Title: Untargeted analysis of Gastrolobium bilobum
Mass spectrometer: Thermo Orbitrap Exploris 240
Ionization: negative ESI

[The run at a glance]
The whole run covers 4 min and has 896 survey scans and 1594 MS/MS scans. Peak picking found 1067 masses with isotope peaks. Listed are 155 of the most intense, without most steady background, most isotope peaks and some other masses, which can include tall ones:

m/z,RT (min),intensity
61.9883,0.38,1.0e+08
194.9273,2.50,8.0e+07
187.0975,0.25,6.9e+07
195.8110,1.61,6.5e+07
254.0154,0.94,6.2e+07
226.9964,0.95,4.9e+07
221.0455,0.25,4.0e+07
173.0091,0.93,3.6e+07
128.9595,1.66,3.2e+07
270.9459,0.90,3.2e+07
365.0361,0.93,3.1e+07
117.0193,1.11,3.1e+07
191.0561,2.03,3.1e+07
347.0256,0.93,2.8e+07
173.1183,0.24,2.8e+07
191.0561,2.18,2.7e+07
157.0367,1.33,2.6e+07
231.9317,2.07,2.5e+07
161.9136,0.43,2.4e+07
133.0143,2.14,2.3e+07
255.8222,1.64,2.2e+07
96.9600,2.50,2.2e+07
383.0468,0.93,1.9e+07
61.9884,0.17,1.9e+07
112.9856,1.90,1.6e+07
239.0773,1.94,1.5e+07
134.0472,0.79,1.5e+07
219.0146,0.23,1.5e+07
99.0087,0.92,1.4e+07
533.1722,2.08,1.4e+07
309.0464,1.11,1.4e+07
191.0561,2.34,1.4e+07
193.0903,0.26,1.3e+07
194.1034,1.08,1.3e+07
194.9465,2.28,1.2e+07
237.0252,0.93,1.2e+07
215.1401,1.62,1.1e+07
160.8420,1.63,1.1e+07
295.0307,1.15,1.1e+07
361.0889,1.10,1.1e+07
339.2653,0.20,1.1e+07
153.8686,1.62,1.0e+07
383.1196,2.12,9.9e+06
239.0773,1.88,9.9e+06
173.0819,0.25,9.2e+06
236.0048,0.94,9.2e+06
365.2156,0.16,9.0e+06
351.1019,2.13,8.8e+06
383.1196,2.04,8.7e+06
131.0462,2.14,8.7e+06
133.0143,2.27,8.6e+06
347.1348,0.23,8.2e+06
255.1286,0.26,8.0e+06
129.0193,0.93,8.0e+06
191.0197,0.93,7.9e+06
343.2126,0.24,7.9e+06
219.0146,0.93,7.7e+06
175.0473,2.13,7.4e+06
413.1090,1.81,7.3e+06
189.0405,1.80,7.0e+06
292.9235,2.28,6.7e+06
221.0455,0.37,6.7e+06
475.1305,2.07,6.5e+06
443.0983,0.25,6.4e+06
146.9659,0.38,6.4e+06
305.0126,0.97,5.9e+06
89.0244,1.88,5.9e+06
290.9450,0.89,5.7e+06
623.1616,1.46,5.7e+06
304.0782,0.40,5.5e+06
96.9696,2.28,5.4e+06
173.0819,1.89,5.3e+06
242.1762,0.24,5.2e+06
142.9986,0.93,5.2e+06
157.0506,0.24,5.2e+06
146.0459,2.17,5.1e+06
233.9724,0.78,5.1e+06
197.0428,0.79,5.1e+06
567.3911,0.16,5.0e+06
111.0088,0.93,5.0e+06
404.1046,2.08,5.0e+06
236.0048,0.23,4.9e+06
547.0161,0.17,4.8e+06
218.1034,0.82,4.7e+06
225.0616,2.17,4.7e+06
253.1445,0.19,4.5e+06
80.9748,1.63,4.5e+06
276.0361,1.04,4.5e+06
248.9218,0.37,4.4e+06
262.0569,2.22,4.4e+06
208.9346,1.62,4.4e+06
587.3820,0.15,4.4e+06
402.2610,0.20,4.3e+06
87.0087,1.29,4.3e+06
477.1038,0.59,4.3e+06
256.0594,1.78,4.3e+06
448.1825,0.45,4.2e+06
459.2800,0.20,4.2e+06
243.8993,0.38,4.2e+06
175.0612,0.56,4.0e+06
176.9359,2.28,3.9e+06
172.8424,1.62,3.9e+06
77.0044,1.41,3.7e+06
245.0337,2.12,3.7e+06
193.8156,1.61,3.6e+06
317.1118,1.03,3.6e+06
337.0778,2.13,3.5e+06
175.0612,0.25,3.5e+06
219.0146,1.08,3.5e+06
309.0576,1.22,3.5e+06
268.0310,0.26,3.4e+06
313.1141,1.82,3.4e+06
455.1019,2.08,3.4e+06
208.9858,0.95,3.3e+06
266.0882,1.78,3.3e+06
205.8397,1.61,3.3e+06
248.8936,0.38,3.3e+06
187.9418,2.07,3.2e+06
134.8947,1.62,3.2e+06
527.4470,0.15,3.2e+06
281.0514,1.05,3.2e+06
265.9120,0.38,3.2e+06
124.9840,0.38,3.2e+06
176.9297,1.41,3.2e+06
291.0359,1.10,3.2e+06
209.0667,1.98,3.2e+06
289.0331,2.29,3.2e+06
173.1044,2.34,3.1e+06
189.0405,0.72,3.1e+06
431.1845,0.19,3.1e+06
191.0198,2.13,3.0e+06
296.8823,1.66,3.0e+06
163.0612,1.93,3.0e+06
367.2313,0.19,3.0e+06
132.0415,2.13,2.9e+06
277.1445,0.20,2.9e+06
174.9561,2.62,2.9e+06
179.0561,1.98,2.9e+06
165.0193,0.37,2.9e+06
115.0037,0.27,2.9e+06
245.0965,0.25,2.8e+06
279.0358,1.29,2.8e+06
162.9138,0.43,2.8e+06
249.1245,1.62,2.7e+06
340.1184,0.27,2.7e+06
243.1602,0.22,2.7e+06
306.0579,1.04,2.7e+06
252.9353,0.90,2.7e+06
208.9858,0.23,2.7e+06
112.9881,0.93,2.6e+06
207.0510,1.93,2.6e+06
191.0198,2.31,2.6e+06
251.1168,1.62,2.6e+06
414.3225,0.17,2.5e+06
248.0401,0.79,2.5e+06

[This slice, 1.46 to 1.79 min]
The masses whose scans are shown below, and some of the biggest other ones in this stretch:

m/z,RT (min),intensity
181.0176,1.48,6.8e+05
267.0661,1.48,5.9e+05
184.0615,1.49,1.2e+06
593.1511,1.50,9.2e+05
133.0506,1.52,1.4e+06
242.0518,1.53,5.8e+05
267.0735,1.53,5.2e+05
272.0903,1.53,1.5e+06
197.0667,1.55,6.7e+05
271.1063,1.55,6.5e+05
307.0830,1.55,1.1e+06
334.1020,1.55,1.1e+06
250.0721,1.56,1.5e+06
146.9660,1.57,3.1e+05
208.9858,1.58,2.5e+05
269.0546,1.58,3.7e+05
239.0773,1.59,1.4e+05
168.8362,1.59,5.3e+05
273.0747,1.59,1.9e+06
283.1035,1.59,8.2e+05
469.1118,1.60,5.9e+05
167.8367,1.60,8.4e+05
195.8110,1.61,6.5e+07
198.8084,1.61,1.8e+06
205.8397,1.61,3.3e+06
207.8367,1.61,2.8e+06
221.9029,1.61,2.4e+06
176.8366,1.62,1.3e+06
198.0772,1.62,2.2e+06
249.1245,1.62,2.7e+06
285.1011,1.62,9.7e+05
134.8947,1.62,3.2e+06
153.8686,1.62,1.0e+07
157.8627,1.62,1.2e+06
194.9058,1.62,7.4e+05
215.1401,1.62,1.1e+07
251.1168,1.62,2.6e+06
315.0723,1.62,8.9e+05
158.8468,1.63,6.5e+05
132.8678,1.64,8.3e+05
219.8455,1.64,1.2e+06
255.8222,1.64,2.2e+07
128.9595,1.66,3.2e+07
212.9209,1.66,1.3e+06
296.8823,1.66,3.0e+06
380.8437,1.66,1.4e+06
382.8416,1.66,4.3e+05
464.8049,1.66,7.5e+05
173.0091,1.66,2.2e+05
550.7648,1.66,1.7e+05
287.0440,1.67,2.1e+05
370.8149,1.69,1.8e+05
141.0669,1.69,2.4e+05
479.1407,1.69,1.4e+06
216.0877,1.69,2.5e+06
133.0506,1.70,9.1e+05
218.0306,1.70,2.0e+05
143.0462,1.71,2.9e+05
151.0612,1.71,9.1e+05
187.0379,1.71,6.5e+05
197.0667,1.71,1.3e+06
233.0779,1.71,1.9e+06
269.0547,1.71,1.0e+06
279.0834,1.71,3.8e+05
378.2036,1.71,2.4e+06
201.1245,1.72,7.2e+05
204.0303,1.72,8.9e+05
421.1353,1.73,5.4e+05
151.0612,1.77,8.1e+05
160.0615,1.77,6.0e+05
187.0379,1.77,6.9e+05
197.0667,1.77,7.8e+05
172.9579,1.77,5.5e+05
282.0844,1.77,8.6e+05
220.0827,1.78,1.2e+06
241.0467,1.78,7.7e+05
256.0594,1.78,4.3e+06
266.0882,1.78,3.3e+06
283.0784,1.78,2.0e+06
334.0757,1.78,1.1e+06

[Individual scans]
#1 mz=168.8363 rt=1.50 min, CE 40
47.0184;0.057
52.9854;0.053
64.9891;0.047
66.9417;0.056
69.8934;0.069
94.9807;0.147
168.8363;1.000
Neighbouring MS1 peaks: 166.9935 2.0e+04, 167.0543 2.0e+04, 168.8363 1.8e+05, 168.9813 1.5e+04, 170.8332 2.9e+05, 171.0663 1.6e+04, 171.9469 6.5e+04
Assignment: Reads as inorganic or metal-containing ion.

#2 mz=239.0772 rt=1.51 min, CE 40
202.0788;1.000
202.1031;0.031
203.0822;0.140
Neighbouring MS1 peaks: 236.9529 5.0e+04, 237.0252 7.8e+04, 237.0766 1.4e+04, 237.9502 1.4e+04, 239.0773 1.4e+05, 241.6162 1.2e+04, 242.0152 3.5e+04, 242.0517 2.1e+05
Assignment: Ion formula probably C8H15O8-. Much of the strong signal is not assigned to this ion.

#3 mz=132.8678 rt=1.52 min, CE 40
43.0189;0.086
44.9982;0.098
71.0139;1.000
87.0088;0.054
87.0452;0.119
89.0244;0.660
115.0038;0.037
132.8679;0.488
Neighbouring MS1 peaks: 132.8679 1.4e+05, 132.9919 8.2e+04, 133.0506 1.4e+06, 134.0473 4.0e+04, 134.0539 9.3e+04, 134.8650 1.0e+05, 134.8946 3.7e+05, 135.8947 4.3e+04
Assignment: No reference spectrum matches. No formula scored well. The spectrum may be mixed.

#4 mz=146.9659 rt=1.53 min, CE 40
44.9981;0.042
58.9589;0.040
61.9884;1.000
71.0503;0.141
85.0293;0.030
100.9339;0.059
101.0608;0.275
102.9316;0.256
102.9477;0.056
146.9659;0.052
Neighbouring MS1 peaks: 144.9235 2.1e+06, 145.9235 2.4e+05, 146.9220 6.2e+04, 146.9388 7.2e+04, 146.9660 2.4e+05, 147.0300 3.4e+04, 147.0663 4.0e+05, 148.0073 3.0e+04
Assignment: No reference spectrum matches. No formula scored well. The spectrum may be mixed.

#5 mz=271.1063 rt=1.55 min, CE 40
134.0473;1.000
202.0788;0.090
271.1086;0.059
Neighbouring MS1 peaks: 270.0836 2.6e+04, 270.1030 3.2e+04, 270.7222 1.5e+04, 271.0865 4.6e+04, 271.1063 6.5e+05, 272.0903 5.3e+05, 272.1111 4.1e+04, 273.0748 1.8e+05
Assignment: The ion is C13H16N2NaO3-. Another ion of the same compound would help confirm this.

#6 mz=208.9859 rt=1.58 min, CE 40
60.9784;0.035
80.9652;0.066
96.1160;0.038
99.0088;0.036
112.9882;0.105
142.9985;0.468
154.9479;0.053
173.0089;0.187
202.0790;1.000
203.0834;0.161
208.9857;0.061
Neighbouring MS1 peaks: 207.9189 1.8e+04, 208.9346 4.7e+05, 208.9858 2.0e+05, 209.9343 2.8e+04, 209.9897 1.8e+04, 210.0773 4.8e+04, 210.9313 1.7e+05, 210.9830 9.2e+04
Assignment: Ion formula probably C6H6ClO6-. Much of the strong signal is not assigned to this ion. The spectrum may be mixed.

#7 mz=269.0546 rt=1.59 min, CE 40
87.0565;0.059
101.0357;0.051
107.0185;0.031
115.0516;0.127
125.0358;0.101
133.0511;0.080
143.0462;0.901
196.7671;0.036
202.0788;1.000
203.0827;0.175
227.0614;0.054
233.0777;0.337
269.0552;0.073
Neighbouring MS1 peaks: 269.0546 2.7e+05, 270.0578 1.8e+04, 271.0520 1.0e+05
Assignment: C8H14ClN2O6-; most likely C8H14N2O6 as [M+Cl]-. No structure assigned. This scan alone may not settle the call.
Candidates for C8H14N2O6 [M+Cl]-, with the chance of each: O=CNCC(=O)NC1OC(CO)C(O)C1O, p=0.22; O=CNCC(=O)NC1OCC(O)C(O)C1O (in silico), p=0.09; NC(=O)CN(C=O)C1OC(CO)C(O)C1O, p=0.05; other, p=0.64
Fragment ions: m/z 87.0565 C3H7N2O-; m/z 101.0357 C3H5N2O2-; m/z 115.0516 C4H7N2O2-; m/z 125.0358 C5H5N2O2-; m/z 133.0511 C5H9O4-; m/z 143.0462 C5H7N2O3-; m/z 233.0777 C8H13N2O6- (HCl lost); m/z 269.0552 precursor

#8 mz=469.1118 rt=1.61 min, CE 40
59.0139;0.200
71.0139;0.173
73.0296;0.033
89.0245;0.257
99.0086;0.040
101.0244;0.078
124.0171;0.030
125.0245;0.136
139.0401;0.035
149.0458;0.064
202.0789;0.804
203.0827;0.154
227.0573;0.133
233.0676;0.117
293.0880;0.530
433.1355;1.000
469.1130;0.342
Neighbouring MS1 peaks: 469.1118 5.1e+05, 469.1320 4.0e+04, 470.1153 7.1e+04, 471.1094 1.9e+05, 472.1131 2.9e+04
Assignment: Tentatively COc1cc(OC2OC(COC3OCC(O)(CO)C3O)C(O)C(O)C2O)ccc1O or a related isomer (C18H26O12, [M+Cl]-).
Candidates for C18H26O12 [M+Cl]-, with the chance of each: COc1cc(OC2OC(COC3OCC(O)(CO)C3O)C(O)C(O)C2O)ccc1O, p=0.13; COc1cc(OC2OC(COC3OCC(O)C(O)C3O)C(O)C(O)C2O)ccc1O, p=0.08; COc1cc(O)cc(OC2OC(COC3OCC(O)(CO)C3O)C(O)C(O)C2O)c1, p=0.03; other, p=0.76
Fragment ions: m/z 59.0139 C2H3O2-; m/z 71.0139 C3H3O2-; m/z 89.0245 C3H5O3-; m/z 101.0244 C4H5O3-; m/z 125.0245 C6H5O3-; m/z 149.0458 C5H9O5-; m/z 233.0676 C9H13O7-; m/z 293.0880 C11H17O9-; m/z 433.1355 C18H25O12- (HCl lost); m/z 469.1130 precursor

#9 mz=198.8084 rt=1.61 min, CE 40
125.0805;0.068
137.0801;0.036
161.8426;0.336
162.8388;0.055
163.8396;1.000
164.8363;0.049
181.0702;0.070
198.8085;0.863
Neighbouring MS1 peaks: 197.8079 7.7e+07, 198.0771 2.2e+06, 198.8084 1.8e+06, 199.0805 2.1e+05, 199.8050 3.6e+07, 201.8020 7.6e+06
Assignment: Reads as inorganic or metal-containing ion.

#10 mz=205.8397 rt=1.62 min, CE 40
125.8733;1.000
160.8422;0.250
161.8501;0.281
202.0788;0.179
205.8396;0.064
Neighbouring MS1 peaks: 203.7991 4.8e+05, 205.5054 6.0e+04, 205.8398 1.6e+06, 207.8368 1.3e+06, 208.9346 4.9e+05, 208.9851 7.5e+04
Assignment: Reads as inorganic or metal-containing ion.

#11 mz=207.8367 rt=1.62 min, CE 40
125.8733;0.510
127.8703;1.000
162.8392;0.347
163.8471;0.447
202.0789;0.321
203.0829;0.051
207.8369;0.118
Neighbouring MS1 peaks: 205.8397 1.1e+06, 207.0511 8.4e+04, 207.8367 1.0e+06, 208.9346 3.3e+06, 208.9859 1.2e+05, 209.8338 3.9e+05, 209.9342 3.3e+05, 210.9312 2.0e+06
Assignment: Reads as inorganic or metal-containing ion.

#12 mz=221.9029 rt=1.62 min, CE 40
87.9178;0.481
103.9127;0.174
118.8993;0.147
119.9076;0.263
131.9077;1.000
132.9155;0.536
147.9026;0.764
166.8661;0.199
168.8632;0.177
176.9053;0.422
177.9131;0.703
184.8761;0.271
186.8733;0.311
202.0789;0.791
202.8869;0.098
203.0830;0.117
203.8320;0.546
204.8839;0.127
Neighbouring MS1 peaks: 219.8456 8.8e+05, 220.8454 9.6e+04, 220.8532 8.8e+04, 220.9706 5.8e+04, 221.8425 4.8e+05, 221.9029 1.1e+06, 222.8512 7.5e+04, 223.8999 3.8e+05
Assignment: Reads as inorganic or metal-containing ion.

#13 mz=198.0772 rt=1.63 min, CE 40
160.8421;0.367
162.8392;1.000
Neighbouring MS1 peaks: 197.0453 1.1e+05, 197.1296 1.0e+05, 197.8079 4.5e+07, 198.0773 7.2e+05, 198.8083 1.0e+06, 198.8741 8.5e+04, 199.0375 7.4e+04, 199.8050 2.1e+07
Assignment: Ion formula probably C9H12NO4-. Much of the strong signal is not assigned to this ion. The spectrum may be mixed.

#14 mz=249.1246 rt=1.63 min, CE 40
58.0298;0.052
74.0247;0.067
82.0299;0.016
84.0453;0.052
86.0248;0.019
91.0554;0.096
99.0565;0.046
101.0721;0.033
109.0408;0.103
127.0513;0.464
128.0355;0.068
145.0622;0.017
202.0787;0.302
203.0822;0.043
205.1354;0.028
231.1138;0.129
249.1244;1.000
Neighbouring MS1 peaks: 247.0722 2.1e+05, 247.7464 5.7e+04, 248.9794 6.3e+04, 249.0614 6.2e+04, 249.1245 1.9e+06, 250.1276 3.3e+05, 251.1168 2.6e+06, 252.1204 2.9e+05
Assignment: C13H17N2O3-; most likely C13H18N2O3 as [M-H]-. No structure assigned. Likely class: Carboxylic acids and derivatives.
Candidates for C13H18N2O3 [M-H]-, with the chance of each: 2-amino-5-oxo-5-(2-phenylethylamino)pentanoic acid, NC(CCC(=O)NCCc1ccccc1)C(=O)O (in silico), p=0.18; 5-amino-5-oxo-2-(2-phenylethylamino)pentanoic acid, NC(=O)CCC(NCCc1ccccc1)C(=O)O, p=0.04; other, p=0.78
Fragment ions: m/z 58.0298 C2H4NO-; m/z 74.0247 C2H4NO2-; m/z 84.0453 C4H6NO-; m/z 86.0248 C3H4NO2-; m/z 91.0554 C7H7-; m/z 99.0565 C4H7N2O-; m/z 101.0721 C4H9N2O-; m/z 109.0408 C5H5N2O-; m/z 127.0513 C5H7N2O2-; m/z 128.0355 C5H6NO3-; m/z 205.1354 C12H17N2O- (CO2 lost); m/z 231.1138 C13H15N2O2- (H2O lost); m/z 249.1244 precursor

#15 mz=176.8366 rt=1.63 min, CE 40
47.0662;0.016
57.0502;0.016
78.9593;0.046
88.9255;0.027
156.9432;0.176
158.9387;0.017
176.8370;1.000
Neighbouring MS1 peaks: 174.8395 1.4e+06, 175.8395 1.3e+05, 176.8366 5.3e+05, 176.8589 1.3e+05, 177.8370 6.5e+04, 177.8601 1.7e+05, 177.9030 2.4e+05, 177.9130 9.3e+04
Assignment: Reads as inorganic or metal-containing ion.

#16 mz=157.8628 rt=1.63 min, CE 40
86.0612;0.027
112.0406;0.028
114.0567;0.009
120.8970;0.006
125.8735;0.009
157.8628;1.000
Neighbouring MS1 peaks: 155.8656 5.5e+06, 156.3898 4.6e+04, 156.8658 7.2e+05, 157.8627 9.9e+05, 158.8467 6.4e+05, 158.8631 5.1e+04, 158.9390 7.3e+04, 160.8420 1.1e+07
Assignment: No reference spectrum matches. No formula scored well.

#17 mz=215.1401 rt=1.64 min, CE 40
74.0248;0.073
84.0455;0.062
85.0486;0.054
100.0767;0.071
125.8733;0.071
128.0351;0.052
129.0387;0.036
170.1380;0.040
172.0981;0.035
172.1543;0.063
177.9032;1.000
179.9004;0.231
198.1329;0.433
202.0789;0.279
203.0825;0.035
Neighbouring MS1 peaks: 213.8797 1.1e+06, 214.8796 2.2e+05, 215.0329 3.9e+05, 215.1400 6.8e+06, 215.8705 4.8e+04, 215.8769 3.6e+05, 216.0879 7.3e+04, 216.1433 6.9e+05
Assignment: The ion is C10H19N2O3-. This scan alone may not settle the call. Much of the strong signal is not assigned to this ion.

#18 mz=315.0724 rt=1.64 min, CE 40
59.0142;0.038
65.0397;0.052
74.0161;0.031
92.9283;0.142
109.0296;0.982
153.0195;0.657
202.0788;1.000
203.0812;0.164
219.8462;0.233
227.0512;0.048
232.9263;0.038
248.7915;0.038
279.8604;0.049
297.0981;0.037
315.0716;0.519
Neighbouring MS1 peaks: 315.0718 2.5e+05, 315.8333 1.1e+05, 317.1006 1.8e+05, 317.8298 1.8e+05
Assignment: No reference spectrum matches. No formula scored well. Precursor loses C6H10O5 to 153.0195.

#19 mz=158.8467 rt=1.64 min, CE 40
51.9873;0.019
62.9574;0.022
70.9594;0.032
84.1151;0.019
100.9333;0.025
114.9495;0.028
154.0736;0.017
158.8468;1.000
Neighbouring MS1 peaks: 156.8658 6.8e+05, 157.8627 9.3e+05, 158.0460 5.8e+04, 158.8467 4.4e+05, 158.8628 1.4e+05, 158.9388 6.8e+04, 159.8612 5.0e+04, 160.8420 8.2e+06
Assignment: Reads as inorganic or metal-containing ion.

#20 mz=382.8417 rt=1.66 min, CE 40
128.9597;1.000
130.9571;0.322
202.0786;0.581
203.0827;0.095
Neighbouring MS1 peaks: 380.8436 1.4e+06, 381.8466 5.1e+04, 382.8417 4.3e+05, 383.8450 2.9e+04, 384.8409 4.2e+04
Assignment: Reads as inorganic or metal-containing ion.

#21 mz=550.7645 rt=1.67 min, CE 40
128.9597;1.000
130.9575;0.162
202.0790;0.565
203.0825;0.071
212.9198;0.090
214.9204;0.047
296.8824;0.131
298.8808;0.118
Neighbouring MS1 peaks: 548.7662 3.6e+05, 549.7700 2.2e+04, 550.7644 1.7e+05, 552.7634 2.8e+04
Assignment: Reads as inorganic or metal-containing ion.

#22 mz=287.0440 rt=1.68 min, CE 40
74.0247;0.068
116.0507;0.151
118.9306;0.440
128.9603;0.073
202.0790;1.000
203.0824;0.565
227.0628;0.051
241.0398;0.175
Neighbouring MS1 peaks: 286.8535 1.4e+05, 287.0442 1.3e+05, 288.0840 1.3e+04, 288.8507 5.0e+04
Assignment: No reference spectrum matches. No formula scored well. The spectrum may be mixed.

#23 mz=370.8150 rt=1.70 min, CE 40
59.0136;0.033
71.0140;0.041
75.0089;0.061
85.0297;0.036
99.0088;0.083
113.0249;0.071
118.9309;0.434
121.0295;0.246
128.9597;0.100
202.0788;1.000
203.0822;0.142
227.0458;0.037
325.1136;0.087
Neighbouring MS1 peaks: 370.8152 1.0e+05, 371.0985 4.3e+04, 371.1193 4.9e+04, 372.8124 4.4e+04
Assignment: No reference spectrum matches. No formula scored well.

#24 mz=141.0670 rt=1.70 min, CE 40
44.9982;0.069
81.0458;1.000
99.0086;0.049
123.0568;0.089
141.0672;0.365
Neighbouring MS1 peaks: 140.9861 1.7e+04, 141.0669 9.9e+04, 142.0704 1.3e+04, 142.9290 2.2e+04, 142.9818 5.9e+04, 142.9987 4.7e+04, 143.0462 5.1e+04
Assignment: The ion is C6H9N2O2-.
Fragment ions: m/z 44.9982 CHO2- (C5H8N2 lost); m/z 81.0458 C4H5N2- (C2H4O2 lost); m/z 123.0568 C6H7N2O- (H2O lost); m/z 141.0672 precursor

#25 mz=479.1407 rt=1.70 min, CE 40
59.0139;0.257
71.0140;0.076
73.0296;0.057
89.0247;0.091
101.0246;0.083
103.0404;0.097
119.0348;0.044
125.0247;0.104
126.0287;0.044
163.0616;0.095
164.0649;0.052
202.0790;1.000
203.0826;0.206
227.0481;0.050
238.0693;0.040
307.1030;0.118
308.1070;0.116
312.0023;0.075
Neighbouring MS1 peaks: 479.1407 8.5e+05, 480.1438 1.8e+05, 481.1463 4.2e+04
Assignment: Ion formula probably C19H27O14-.
Candidates for C18H26O12 [M+HCOO]-, with the chance of each: Capparoside a, COc1cc(O)ccc1OC1OC(COC2OCC(O)C(O)C2O)C(O)C(O)C1O, p=0.06; COc1cc(OC2OC(COC3OCC(O)(CO)C3O)C(O)C(O)C2O)ccc1O, p=0.04; OCC1OC(OCC2OC(Oc3ccc(O)cc3)C(O)C(O)C2O)C(O)C(O)C1O, p=0.04; other, p=0.86
Fragment ions: m/z 59.0139 C2H3O2-; m/z 71.0140 C3H3O2-; m/z 73.0296 C3H5O2-; m/z 89.0247 C3H5O3-; m/z 101.0246 C4H5O3-; m/z 103.0404 C4H7O3-; m/z 119.0348 C4H7O4-; m/z 125.0247 C6H5O3-; m/z 163.0616 C6H11O5-; m/z 307.1030 C12H19O9-

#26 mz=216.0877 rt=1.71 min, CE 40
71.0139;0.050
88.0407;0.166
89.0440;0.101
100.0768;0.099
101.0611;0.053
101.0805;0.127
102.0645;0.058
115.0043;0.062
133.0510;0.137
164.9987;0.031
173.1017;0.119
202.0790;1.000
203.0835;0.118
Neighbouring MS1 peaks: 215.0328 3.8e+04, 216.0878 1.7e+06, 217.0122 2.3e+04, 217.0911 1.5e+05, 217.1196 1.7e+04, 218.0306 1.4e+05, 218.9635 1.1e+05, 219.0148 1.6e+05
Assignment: Ion formula probably C9H14NO5-. Much of the strong signal is not assigned to this ion.

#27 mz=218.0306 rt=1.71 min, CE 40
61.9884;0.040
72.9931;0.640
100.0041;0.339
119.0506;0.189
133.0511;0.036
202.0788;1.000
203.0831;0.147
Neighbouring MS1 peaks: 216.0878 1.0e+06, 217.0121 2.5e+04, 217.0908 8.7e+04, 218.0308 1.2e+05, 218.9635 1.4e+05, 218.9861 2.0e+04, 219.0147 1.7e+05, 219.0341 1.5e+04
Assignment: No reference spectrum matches. No formula scored well.

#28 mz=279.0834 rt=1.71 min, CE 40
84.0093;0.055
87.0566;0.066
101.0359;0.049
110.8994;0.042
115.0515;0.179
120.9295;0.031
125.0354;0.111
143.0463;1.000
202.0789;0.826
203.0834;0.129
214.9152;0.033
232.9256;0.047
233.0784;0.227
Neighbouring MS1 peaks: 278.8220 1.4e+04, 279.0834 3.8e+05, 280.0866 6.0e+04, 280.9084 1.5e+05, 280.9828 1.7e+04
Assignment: The ion is C9H15N2O8-. Likely class: Carboxylic acids and derivatives. Another ion of the same compound would help confirm this.
Fragment ions: m/z 84.0093 C3H2NO2-; m/z 87.0566 C3H7N2O-; m/z 101.0359 C3H5N2O2-; m/z 115.0515 C4H7N2O2-; m/z 125.0354 C5H5N2O2-; m/z 143.0463 C5H7N2O3-; m/z 233.0784 C8H13N2O6- (CH2O2 lost)

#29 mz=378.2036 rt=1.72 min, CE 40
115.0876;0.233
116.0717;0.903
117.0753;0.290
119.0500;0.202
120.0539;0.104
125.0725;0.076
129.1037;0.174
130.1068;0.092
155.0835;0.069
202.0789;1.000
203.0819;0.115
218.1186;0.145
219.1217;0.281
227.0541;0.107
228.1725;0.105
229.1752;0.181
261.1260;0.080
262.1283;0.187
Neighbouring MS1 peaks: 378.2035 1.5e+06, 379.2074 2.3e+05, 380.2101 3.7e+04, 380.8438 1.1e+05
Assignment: Tentatively Val-tyr-val, CC(C)C(N)C(=O)NC(Cc1ccc(O)cc1)C(=O)NC(C(=O)O)C(C)C or a related isomer (C19H29N3O5, [M-H]-).
Fragment ions: m/z 115.0876 C5H11N2O-; m/z 116.0717 C5H10NO2-; m/z 119.0500 C8H7O-; m/z 125.0725 C6H9N2O-; m/z 129.1037 C6H13N2O-; m/z 155.0835 C7H11N2O2-; m/z 218.1186 C13H16NO2-; m/z 227.0541 C8H9N3O5-•; m/z 228.1725 C11H22N3O2-

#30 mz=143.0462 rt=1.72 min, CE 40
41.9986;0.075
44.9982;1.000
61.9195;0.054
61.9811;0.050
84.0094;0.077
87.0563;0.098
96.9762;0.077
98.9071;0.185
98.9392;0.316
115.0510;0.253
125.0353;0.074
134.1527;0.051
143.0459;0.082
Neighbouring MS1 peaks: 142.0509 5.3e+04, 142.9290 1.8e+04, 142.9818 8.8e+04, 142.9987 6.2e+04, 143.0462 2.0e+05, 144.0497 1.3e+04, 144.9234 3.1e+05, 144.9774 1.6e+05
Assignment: Comes out with scan 28, whose fragments include this mass, so it may be a piece formed before the scan. Going by this scan only: Ion formula probably C5H7N2O3-.
Fragment ions: m/z 41.9986 CNO-; m/z 44.9982 CHO2- (C4H6N2O lost); m/z 84.0094 C3H2NO2- (C2H5NO lost); m/z 87.0563 C3H7N2O- (C2O2 lost); m/z 115.0510 C4H7N2O2- (CO lost); m/z 125.0353 C5H5N2O2- (H2O lost); m/z 143.0459 precursor

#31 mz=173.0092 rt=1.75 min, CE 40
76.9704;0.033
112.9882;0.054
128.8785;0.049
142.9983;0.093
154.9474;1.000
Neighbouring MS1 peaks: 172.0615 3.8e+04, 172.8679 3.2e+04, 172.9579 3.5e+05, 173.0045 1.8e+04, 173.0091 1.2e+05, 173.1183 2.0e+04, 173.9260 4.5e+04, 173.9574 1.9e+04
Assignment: Ion formula probably C6H5O6-. Another ion of the same compound would help confirm this. Much of the strong signal is not assigned to this ion. The spectrum may be mixed.

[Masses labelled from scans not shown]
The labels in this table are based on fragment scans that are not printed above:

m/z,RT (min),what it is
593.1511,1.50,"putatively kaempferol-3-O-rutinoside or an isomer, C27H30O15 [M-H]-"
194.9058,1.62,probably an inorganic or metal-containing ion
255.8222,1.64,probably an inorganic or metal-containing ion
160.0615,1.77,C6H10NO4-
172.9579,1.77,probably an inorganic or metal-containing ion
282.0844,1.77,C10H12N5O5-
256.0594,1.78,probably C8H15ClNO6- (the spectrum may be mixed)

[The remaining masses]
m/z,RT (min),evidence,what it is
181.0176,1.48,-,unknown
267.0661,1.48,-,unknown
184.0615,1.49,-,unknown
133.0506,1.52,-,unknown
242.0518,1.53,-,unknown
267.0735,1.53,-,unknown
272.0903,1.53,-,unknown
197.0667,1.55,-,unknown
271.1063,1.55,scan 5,probably C13H16N2NaO3-
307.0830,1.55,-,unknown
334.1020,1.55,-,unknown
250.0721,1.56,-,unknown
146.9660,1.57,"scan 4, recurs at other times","unknown (perhaps background, or a peak's tail)"
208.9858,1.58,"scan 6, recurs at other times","tentatively C6H6ClO6- (the spectrum may be mixed) (perhaps background, or a peak's tail)"
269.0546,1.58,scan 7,probably C8H14N2O6 [M+Cl]-
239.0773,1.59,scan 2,tentatively C8H15O8- (the spectrum may be mixed)
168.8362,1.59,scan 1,probably an inorganic or metal-containing ion
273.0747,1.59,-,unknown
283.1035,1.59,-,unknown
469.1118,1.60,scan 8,"tentatively COc1cc(OC2OC(COC3OCC(O)(CO)C3O)C(O)C(O)C2O)ccc1O or an isomer, C18H26O12 [M+Cl]-"
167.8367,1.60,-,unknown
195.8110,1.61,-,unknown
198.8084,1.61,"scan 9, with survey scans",probably an isotope peak of 195.8110
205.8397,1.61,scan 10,probably an inorganic or metal-containing ion
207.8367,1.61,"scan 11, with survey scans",probably an isotope peak of 205.8397
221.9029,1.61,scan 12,probably an inorganic or metal-containing ion
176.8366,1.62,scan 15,probably an inorganic or metal-containing ion
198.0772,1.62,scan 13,tentatively C9H12NO4- (the spectrum may be mixed)
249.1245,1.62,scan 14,probably C13H18N2O3 [M-H]-
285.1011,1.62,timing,probably [M+Cl]- of the molecule that gives 249.1245 (C13H18N2O3)
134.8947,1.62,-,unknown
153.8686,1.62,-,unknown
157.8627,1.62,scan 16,unknown
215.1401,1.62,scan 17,probably C10H19N2O3- (the spectrum may be mixed)
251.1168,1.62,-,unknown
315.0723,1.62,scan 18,unknown
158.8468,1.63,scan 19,probably an inorganic or metal-containing ion
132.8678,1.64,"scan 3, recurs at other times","unknown (perhaps background, or a peak's tail)"
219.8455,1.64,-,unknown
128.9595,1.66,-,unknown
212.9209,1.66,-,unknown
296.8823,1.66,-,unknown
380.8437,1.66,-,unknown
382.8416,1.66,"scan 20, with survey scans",probably an isotope peak of 380.8437
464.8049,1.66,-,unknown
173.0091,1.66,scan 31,tentatively C6H5O6- (the spectrum may be mixed)
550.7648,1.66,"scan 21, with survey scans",probably an isotope peak of 548.7662
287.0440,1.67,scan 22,unknown
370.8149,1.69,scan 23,unknown
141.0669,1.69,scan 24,C6H9N2O2-
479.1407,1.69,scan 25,tentatively C19H27O14-
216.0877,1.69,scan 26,tentatively C9H14NO5- (the spectrum may be mixed)
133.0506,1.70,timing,probably an in-source fragment of the molecule that gives 216.0877 (tentatively C9H14NO5-)
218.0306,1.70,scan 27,unknown
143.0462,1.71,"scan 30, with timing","C5H7N2O3-, probably an in-source fragment of the molecule that gives 279.0834 (C8H14N2O6)"
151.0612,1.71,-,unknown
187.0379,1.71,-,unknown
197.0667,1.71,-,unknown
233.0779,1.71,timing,probably [M-H]- of the molecule that gives 279.0834 (C8H14N2O6)
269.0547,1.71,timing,probably [M+Cl]- of the molecule that gives 279.0834 (C8H14N2O6)
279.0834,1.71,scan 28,"probably C9H15N2O8-, which with 233.0779, 269.0547 and 143.0462 fits [M+HCOO]- of C8H14N2O6"
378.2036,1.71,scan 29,"tentatively Val-tyr-val or an isomer, C19H29N3O5 [M-H]-"
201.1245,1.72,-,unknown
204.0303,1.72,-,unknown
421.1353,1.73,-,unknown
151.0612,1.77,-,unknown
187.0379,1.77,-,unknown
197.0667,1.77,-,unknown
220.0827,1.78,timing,probably [M-H]- of the molecule that gives 256.0594 (C8H15NO6)
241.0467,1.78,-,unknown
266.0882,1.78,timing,probably [M+HCOO]- of the molecule that gives 256.0594 (C8H15NO6)
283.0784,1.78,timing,probably [M+NO3]- of the molecule that gives 256.0594 (C8H15NO6)
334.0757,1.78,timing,probably [M+CF3COO]- of the molecule that gives 256.0594 (C8H15NO6)

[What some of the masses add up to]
- At 1.62 min, 2 masses probably come from one molecule, C13H18N2O3: 249.1245 [M-H]- and 285.1011 [M+Cl]-.
- At 1.71 min, 4 masses probably come from one molecule, C8H14N2O6: 279.0834 [M+HCOO]-, 233.0779 [M-H]-, 269.0547 [M+Cl]- and 143.0462 fragment.
- At 1.78 min, 5 masses probably come from one molecule, C8H15NO6: 256.0594 [M+Cl]-, 220.0827 [M-H]-, 266.0882 [M+HCOO]-, 283.0784 [M+NO3]- and 334.0757 [M+CF3COO]-.